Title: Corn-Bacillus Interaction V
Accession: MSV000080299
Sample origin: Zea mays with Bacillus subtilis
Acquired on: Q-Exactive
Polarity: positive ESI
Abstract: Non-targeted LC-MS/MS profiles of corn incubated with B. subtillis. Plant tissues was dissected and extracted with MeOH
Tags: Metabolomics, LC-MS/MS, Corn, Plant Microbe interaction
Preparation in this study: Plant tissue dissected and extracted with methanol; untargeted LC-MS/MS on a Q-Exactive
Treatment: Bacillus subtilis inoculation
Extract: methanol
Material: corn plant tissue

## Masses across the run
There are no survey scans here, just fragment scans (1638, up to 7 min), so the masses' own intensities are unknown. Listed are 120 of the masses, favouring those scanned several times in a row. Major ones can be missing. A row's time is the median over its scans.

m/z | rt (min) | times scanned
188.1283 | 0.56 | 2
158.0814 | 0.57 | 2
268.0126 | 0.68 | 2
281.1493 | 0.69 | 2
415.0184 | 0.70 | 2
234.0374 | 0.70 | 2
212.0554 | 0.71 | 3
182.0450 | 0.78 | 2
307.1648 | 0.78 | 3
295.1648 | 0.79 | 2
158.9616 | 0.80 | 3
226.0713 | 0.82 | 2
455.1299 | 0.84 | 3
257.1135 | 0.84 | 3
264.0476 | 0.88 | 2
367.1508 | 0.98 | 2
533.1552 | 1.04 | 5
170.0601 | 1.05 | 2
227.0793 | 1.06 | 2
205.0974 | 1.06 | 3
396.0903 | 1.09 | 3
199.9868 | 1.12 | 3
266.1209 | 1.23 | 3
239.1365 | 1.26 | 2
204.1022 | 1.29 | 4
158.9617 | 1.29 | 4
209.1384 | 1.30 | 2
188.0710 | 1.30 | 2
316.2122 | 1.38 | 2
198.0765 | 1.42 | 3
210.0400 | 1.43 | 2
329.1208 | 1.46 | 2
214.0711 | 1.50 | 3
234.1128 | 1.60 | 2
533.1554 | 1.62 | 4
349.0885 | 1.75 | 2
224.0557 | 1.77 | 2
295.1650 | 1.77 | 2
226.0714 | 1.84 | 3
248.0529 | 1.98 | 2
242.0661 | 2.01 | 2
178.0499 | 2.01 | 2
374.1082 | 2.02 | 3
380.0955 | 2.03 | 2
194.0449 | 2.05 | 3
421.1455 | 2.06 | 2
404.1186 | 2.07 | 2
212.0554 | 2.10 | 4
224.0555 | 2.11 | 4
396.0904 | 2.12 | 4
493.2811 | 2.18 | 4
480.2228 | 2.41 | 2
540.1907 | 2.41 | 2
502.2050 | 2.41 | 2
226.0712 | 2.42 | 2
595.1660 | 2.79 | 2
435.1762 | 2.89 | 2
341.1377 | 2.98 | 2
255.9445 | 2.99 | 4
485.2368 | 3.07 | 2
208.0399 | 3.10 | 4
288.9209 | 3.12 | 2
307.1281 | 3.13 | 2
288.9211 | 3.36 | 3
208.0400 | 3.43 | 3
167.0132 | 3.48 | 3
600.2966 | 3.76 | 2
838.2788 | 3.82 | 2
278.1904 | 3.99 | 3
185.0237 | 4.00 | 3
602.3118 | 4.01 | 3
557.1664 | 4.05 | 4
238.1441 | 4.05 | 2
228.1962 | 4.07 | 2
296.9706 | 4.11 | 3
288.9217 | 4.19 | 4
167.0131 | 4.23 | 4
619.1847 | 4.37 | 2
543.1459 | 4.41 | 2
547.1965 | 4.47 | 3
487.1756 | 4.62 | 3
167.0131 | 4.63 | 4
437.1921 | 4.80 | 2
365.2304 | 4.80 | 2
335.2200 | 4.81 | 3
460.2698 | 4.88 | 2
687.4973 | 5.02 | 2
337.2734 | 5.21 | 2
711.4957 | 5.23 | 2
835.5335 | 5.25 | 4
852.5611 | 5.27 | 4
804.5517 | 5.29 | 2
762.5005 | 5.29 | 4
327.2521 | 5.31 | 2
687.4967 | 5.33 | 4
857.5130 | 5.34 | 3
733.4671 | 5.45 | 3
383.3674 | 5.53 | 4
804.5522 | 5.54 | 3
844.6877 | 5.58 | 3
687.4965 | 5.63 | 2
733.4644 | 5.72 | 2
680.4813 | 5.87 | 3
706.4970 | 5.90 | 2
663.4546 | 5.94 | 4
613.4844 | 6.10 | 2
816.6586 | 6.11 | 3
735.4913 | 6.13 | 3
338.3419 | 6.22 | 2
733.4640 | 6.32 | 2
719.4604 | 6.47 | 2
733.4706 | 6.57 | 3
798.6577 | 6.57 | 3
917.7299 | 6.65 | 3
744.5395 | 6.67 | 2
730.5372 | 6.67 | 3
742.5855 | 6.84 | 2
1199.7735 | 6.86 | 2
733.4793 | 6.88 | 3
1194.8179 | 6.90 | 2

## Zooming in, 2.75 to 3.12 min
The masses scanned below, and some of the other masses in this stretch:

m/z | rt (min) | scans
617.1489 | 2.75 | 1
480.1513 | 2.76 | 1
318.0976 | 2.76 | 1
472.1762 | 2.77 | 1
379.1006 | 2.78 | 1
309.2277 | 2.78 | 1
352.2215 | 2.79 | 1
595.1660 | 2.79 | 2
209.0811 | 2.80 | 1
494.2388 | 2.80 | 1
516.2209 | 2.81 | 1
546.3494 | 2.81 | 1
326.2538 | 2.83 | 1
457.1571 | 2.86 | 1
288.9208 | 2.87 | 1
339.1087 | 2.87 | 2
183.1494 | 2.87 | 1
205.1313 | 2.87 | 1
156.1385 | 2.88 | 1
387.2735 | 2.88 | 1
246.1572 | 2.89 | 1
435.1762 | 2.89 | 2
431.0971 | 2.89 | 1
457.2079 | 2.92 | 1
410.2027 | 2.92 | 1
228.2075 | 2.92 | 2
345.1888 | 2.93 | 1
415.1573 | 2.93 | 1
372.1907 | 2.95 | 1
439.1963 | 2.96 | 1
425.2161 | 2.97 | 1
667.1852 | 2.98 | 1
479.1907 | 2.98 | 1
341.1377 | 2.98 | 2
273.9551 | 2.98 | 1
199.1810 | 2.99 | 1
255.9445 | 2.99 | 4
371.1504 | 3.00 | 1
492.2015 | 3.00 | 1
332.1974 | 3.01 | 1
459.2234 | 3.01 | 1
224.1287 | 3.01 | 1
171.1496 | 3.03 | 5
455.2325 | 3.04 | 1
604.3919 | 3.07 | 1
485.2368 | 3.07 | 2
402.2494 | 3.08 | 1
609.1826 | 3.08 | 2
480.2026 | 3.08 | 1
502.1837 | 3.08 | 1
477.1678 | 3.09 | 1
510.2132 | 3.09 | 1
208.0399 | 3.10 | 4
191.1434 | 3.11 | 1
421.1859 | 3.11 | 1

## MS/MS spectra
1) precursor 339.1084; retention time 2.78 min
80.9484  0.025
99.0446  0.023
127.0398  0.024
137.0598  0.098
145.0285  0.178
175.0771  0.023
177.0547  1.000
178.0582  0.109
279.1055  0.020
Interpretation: Tentatively HY-N2723, COc1cc(C=CC(=O)OCC2OC(O)C(O)C(O)C2O)ccc1O or a related isomer (C16H20O9, [M+H-H2O]+). Likely class: Cinnamic acids and derivatives.
Candidates for C16H20O9 [M+H-H2O]+, with the chance of each:
HY-N2723, COc1cc(C=CC(=O)OCC2OC(O)C(O)C(O)C2O)ccc1O, p=0.19
Feruloyl Hexoside, COc1cc(C=CC(=O)OC2OC(CO)C(O)C(O)C2O)ccc1O, p=0.14
other, p=0.67
Fragment ions:
137.0598 = C8H9O2+
145.0285 = C9H5O2+
177.0547 = C10H9O3+

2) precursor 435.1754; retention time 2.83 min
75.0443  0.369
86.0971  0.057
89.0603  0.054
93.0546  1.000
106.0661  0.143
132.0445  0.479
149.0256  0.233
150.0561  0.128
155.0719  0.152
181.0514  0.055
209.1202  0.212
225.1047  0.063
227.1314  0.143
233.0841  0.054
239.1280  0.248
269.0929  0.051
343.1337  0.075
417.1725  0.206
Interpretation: C21H27N2O8+; most likely C21H26N2O8 as [M+H]+. No structure assigned. Likely class: Benzene and substituted derivatives. A better scan would help confirm this.
Candidates for C21H26N2O8 [M+H]+, with the chance of each:
O=C(Nc1ccc(Cc2ccc(NC(=O)OCC(O)CO)cc2)cc1)OCC(O)CO (in silico), p=0.15
other, p=0.85
Fragment ions:
75.0443 = C3H7O2+
86.0971 = C5H12N+
89.0603 = C4H9O2+
93.0546 = C3H9O3+
106.0661 = C7H8N+
132.0445 = C8H6NO+
209.1202 = C15H15N+•
227.1314 = C15H17NO+•
239.1280 = C13H19O4+
269.0929 = C15H13N2O3+

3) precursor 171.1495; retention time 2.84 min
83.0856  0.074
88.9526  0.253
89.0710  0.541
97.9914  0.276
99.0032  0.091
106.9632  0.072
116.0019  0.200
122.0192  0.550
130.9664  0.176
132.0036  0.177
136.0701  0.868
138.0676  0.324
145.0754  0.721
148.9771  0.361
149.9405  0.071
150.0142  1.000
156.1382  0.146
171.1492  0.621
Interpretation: Best ion formula, uncertain: C9H19N2O+. The call may need more than this one scan. Much of the strong signal is not assigned to this ion.

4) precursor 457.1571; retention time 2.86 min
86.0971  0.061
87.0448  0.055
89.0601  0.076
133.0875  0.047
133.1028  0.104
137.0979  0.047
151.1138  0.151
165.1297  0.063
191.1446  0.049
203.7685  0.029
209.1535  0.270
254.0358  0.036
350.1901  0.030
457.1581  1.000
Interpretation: Comes out with scan 2, and together they fit one molecule, C21H26N2O8, as [M+H]+ there and [M+Na]+ here. So this ion is probably C21H26N2NaO8+.

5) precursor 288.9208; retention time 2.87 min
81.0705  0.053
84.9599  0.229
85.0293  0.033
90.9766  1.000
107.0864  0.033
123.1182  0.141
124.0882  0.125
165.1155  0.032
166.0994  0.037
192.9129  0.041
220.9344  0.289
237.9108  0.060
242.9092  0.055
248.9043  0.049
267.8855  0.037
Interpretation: Likely inorganic or metal-containing ion.

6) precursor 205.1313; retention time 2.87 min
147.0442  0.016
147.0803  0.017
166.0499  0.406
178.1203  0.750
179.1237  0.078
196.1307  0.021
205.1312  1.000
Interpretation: Best ion formula, uncertain: C10H18N2NaO+.
Fragment ions:
178.1203 = C9H17NNaO+ (HCN lost)
205.1312 = precursor

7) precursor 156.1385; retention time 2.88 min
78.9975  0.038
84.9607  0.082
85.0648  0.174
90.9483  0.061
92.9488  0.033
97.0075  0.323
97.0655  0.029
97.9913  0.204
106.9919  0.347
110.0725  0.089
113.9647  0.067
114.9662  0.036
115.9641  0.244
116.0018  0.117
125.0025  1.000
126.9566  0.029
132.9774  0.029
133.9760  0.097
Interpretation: Best ion formula, uncertain: C9H18NO+. Possibly formed in the source. Much of the strong signal is not assigned to this ion.

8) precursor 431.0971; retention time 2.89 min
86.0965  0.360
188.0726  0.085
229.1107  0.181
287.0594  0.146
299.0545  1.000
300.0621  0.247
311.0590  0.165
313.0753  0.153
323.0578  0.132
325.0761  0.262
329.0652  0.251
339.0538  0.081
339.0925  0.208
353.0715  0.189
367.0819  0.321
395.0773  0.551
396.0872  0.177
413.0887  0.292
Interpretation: Tentative formulas, best first: C18H19F3N2O5P+ 0.21. Neutral losses: 2 H2O to 395.0773, CH2O2 + H2O to 367.0819, C5H8O4 to 299.0545. Fragments with one fitting formula: 86.0965 C5H12N+. Often a marker: 86.0965 (leucine or isoleucine immonium); isomers are possible.

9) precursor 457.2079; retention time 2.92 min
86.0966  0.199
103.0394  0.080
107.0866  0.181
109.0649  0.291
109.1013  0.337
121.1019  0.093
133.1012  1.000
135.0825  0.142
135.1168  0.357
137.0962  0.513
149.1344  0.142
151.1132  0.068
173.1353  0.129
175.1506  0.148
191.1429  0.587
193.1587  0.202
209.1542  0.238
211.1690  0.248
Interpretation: Neutral losses: C12H20O10 to 133.1012. Fragments with one fitting formula: 137.0962 C9H13O+, 135.1168 C10H15+, 133.1012 C10H13+, 121.1019 C9H13+, 109.1013 C8H13+, 109.0649 C7H9O+, 103.0394 C4H7O3+, 86.0966 C5H12N+. Often a marker: 86.0966 (leucine or isoleucine immonium); isomers are possible.

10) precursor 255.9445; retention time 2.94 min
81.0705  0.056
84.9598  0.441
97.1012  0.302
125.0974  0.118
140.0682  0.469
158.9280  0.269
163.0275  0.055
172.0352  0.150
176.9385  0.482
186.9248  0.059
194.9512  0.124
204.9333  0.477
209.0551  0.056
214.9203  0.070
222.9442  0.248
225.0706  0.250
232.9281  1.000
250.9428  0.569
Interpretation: Likely inorganic or metal-containing ion.

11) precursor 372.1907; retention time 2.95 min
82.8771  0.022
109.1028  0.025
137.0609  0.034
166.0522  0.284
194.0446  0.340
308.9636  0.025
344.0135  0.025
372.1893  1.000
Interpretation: C18H27N3NaO4+; most likely C18H27N3O4 as [M+Na]+. No structure assigned. Another ion of the same compound would help confirm this.
Fragment ions:
166.0522 = C11H6N2+•
194.0446 = C9H8NO4+
372.1893 = precursor

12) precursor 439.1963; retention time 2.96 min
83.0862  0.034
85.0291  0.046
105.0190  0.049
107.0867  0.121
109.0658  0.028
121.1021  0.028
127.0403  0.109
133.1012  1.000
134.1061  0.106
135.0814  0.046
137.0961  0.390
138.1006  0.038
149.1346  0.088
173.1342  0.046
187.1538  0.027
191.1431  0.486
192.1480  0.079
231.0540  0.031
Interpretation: Best ion formula, uncertain: C22H31O9+. Another ion of the same compound would help confirm this.
Fragment ions:
85.0291 = C4H5O2+
105.0190 = C3H5O4+
133.1012 = C10H13+
135.0814 = C9H11O+
137.0961 = C9H13O+
191.1431 = C13H19O+

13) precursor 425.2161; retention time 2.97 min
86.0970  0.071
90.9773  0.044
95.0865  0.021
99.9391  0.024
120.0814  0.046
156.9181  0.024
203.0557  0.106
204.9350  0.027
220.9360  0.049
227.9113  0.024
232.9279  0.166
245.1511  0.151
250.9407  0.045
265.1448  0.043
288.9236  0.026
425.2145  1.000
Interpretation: Neutral losses: C6H12O6 to 245.1511. Fragments with one fitting formula: 120.0814 C8H10N+, 86.0970 C5H12N+. Often a marker: 120.0814 (phenylalanine immonium), 86.0970 (leucine or isoleucine immonium); isomers are possible.

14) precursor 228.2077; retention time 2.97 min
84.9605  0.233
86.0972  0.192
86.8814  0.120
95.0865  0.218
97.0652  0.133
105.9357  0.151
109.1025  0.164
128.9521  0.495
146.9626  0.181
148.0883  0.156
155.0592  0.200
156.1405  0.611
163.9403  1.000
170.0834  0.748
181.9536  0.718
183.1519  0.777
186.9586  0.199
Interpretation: Best ion formula, uncertain: C12H26N3O+. A better scan would help confirm this.

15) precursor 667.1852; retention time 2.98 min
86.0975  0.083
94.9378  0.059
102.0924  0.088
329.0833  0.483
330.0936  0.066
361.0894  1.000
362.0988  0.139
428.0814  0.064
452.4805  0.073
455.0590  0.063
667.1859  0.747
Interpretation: C28H36NaO17+; most likely C28H36O17 as [M+Na]+. No structure assigned. Likely class: Carboxylic acids and derivatives.
Fragment ions:
329.0833 = C12H18NaO9+
361.0894 = C16H18NaO8+
667.1859 = precursor

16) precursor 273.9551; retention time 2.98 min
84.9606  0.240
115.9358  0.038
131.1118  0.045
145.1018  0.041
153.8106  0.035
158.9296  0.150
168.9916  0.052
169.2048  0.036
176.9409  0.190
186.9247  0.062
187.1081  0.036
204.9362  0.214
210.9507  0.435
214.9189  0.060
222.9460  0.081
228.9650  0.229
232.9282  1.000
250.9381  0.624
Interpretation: Likely inorganic or metal-containing ion.

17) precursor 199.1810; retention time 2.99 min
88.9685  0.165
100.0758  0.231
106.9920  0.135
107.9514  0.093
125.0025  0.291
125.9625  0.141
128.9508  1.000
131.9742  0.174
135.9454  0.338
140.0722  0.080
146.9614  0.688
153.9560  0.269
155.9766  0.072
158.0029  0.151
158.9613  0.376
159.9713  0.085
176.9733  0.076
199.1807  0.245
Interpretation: Best ion formula, uncertain: C11H23N2O+. The call may need more than this one scan. Much of the strong signal is not assigned to this ion.

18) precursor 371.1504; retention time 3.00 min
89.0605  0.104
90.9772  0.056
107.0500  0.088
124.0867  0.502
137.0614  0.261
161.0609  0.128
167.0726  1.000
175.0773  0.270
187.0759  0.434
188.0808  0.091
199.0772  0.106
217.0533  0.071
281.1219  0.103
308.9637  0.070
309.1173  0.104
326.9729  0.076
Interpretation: Best ion formula, uncertain: C21H23O6+. A better scan would help confirm this. Much of the strong signal is not assigned to this ion.

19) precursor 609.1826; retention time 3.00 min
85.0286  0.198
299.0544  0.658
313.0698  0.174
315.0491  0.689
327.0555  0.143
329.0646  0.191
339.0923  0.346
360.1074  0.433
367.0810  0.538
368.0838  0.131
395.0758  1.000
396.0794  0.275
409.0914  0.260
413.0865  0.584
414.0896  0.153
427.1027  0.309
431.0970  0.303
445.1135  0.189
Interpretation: Ion formula C28H33O15+; adduct and structure open. Likely class: Flavonoids.
Fragment ions:
85.0286 = C4H5O2+
299.0544 = C16H11O6+
313.0698 = C17H13O6+
315.0491 = C16H11O7+
327.0555 = C10H15O12+
329.0646 = C17H13O7+
339.0923 = C12H19O11+
367.0810 = C20H15O7+
413.0865 = C21H17O9+
427.1027 = C22H19O9+
431.0970 = C21H19O10+
445.1135 = C22H21O10+

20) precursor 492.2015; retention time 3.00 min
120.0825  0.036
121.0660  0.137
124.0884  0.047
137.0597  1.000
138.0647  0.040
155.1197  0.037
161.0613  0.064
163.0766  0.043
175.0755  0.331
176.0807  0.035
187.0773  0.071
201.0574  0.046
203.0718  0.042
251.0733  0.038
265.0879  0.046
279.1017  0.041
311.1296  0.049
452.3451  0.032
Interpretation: Best ion formula, uncertain: C28H30NO7+.
Fragment ions:
137.0597 = C8H9O2+
175.0755 = C11H11O2+
279.1017 = C18H15O3+

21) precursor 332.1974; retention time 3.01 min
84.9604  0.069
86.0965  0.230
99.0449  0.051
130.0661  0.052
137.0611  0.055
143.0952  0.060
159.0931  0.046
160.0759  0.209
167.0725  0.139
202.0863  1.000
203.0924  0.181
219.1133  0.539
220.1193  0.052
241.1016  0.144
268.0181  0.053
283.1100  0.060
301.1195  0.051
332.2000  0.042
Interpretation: C18H26N3O3+; most likely C18H25N3O3 as [M+H]+. No structure assigned. Likely class: Carboxylic acids and derivatives.
Candidates for C18H25N3O3 [M+H]+, with the chance of each:
COC(=O)C(Cc1c[nH]c2ccccc12)NC(=O)C(N)CC(C)C, p=0.46
CCC(C)C(N)C(=O)NC(Cc1c[nH]c2ccccc12)C(=O)OC, p=0.07
other, p=0.47
Fragment ions:
86.0965 = C5H12N+
99.0449 = C5H7O2+
130.0661 = C9H8N+
160.0759 = C10H10NO+
167.0725 = C12H9N+•
202.0863 = C12H12NO2+
219.1133 = C12H15N2O2+
332.2000 = precursor

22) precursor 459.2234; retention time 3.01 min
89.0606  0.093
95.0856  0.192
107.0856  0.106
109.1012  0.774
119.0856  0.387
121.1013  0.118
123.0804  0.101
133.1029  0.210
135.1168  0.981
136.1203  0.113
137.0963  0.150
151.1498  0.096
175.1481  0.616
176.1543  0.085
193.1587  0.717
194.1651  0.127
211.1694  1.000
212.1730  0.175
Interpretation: Tentatively CC1=CC(=O)CC(C)(C)C1CCC(C)OC1OC(COC(=O)CC(=O)O)C(O)C(O)C1O or a related isomer (C22H34O10, [M+H]+). Likely class: Fatty Acyls.
Fragment ions:
89.0606 = C4H9O2+
95.0856 = C7H11+
107.0856 = C8H11+
109.1012 = C8H13+
119.0856 = C9H11+
121.1013 = C9H13+
123.0804 = C8H11O+
135.1168 = C10H15+
137.0963 = C9H13O+
175.1481 = C13H19+
193.1587 = C13H21O+
211.1694 = C13H23O2+

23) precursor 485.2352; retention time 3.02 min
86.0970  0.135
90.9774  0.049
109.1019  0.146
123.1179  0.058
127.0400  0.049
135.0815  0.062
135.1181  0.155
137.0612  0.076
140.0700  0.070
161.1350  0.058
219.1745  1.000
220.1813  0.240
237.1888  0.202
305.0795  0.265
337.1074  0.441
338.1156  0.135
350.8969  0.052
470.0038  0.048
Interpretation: Fragments with one fitting formula: 109.1019 C8H13+, 86.0970 C5H12N+.

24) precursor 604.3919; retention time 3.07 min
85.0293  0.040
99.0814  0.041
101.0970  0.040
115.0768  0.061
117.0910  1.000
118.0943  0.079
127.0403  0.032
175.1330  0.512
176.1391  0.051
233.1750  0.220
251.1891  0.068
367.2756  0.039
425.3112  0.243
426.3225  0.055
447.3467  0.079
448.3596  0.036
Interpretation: C27H58NO13+; most likely C27H54O13 as [M+NH4]+. No structure assigned.
Candidates for C27H54O13 [M+NH4]+, with the chance of each:
CC(O)COC(C)COC(C)COC(C)COC(C)COC(C)COC(C)COC1OC(CO)C(O)C(O)C1O (in silico), p=0.14
CC(CO)OCC(C)OCC(C)OCC(C)OCC(C)OCC(C)OCC(C)OC1OC(CO)C(O)C(O)C1O (in silico), p=0.04
other, p=0.82
Fragment ions:
99.0814 = C6H11O+
117.0910 = C6H13O2+
175.1330 = C9H19O3+
233.1750 = C12H25O4+
425.3112 = C21H45O8+
426.3225 = C24H44NO5+

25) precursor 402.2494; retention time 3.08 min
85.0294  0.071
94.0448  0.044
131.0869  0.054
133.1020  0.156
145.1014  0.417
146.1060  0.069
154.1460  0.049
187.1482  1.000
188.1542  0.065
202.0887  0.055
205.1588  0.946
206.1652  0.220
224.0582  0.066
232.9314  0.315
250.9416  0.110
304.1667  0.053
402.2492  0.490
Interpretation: Fragments with one fitting formula: 145.1014 C11H13+, 133.1020 C10H13+.

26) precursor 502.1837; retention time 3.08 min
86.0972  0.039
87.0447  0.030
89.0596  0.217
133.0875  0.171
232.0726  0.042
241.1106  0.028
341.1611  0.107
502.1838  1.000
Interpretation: C27H29NNaO7+; most likely C27H29NO7 as [M+Na]+. No structure assigned. Another ion of the same compound would help confirm this.
Fragment ions:
86.0972 = C5H12N+
87.0447 = C4H7O2+
232.0726 = C14H11NNaO+
241.1106 = C15H15NO2+•
341.1611 = C17H25O7+
502.1838 = precursor

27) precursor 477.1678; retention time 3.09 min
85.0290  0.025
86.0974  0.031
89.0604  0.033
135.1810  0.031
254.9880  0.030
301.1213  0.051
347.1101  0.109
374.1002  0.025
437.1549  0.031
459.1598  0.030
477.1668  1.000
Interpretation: Fragments with one fitting formula: 89.0604 C4H9O2+, 85.0290 C4H5O2+. Often a marker: 89.0604 (polyethylene glycol unit); isomers are possible.

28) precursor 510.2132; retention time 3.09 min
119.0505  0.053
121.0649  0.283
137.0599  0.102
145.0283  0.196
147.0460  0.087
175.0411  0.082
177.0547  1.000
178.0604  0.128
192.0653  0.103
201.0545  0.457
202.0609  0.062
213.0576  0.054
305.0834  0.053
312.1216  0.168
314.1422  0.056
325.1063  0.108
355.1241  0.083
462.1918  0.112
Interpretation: Likely Erythro-canabisine H, COc1cc(C(O)C(CO)Oc2ccc(C=CC(=O)NCCc3ccc(O)cc3)cc2OC)ccc1O (C28H31NO8, [M+H]+). Likely class: Lignan glycosides.
Candidates for C28H31NO8 [M+H]+, with the chance of each:
Erythro-canabisine H, COc1cc(C(O)C(CO)Oc2ccc(C=CC(=O)NCCc3ccc(O)cc3)cc2OC)ccc1O, p=0.75
other, p=0.25
Fragment ions:
121.0649 = C8H9O+
137.0599 = C8H9O2+
145.0283 = C9H5O2+
177.0547 = C10H9O3+ feruloyl acylium
192.0653 = C10H10NO3+
201.0545 = C12H9O3+
312.1216 = C15H20O7+•
325.1063 = C19H17O5+
462.1918 = C27H28NO6+ (CH4O2 lost)

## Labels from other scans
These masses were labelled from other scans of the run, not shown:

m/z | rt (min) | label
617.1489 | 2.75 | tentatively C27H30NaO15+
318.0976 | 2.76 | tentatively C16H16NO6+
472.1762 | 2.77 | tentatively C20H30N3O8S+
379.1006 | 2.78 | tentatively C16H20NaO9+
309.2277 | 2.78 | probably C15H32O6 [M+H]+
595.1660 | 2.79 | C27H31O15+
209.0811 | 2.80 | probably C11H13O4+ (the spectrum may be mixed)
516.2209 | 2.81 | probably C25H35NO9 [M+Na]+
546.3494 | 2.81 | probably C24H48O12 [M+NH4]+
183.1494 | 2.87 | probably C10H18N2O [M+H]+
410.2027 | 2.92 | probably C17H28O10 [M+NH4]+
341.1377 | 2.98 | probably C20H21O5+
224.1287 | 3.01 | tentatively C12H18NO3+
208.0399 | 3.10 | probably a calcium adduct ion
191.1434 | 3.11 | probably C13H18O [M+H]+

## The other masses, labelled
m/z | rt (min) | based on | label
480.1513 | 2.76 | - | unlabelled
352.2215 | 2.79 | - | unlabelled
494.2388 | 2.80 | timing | probably [M+H]+ of the molecule that gives 516.2209 (C25H35NO9)
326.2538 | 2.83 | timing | probably [M+NH4]+ of the molecule that gives 309.2277 (C15H32O6)
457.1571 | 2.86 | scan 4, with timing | probably [M+Na]+ of the molecule that gives 435.1762 (C21H26N2O8)
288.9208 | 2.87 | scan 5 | probably an inorganic or metal-containing ion
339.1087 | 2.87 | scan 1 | tentatively HY-N2723 or an isomer, C16H20O9 [M+H-H2O]+
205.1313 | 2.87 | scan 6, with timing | probably [M+Na]+ of the molecule that gives 183.1494 (C10H18N2O)
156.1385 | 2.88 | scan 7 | tentatively C9H18NO+ (the spectrum may be mixed)
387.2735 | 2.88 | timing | probably [2M+Na]+ of the molecule that gives 183.1494 (C10H18N2O)
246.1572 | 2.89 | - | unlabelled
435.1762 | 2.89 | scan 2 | probably C21H26N2O8 [M+H]+
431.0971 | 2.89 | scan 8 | unlabelled
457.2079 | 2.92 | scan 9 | unlabelled
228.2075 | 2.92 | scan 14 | tentatively C12H26N3O+
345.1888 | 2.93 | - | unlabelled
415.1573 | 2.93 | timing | probably [M+Na]+ of the molecule that gives 410.2027 (C17H28O10)
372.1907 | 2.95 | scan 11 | probably C18H27N3O4 [M+Na]+
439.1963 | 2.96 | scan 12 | tentatively C22H31O9+
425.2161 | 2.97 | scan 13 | unlabelled
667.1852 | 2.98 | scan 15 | probably C28H36O17 [M+Na]+
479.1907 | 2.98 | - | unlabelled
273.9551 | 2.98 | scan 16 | probably an inorganic or metal-containing ion
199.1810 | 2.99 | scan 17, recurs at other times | tentatively C11H23N2O+ (the spectrum may be mixed) (perhaps background, or a peak's tail)
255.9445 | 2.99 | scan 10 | probably an inorganic or metal-containing ion
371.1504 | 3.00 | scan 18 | tentatively C21H23O6+ (the spectrum may be mixed)
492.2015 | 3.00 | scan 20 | tentatively C28H30NO7+
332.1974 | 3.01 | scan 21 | probably C18H25N3O3 [M+H]+
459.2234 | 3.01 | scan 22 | tentatively CC1=CC(=O)CC(C)(C)C1CCC(C)OC1OC(COC(=O)CC(=O)O)C(O)C(O)C1O or an isomer, C22H34O10 [M+H]+
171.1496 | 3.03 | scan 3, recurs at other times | tentatively C9H19N2O+ (the spectrum may be mixed) (perhaps background, or a peak's tail)
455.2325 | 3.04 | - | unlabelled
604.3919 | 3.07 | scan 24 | probably C27H54O13 [M+NH4]+
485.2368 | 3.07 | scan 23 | unlabelled
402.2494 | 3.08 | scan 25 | unlabelled
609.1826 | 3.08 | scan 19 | C28H33O15+
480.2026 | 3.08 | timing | probably [M+H]+ of the molecule that gives 502.1837 (C27H29NO7)
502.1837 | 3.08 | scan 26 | probably C27H29NO7 [M+Na]+
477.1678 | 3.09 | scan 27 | unlabelled
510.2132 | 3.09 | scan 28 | likely Erythro-canabisine H, C28H31NO8 [M+H]+
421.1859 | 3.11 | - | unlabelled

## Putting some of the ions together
- At 2.78 min, 2 masses probably come from one molecule, C15H32O6: 309.2277 [M+H]+ and 326.2538 [M+NH4]+.
- At 2.81 min, 2 masses probably come from one molecule, C25H35NO9: 516.2209 [M+Na]+ and 494.2388 [M+H]+.
- At 2.87 min, 3 masses probably come from one molecule, C10H18N2O: 183.1494 [M+H]+, 205.1313 [M+Na]+ and 387.2735 [2M+Na]+.
- At 2.89 min, 2 masses probably come from one molecule, C21H26N2O8: 435.1762 [M+H]+ and 457.1571 [M+Na]+.
- At 2.92 min, 2 masses probably come from one molecule, C17H28O10: 410.2027 [M+NH4]+ and 415.1573 [M+Na]+.
- At 3.08 min, 2 masses probably come from one molecule, C27H29NO7: 502.1837 [M+Na]+ and 480.2026 [M+H]+.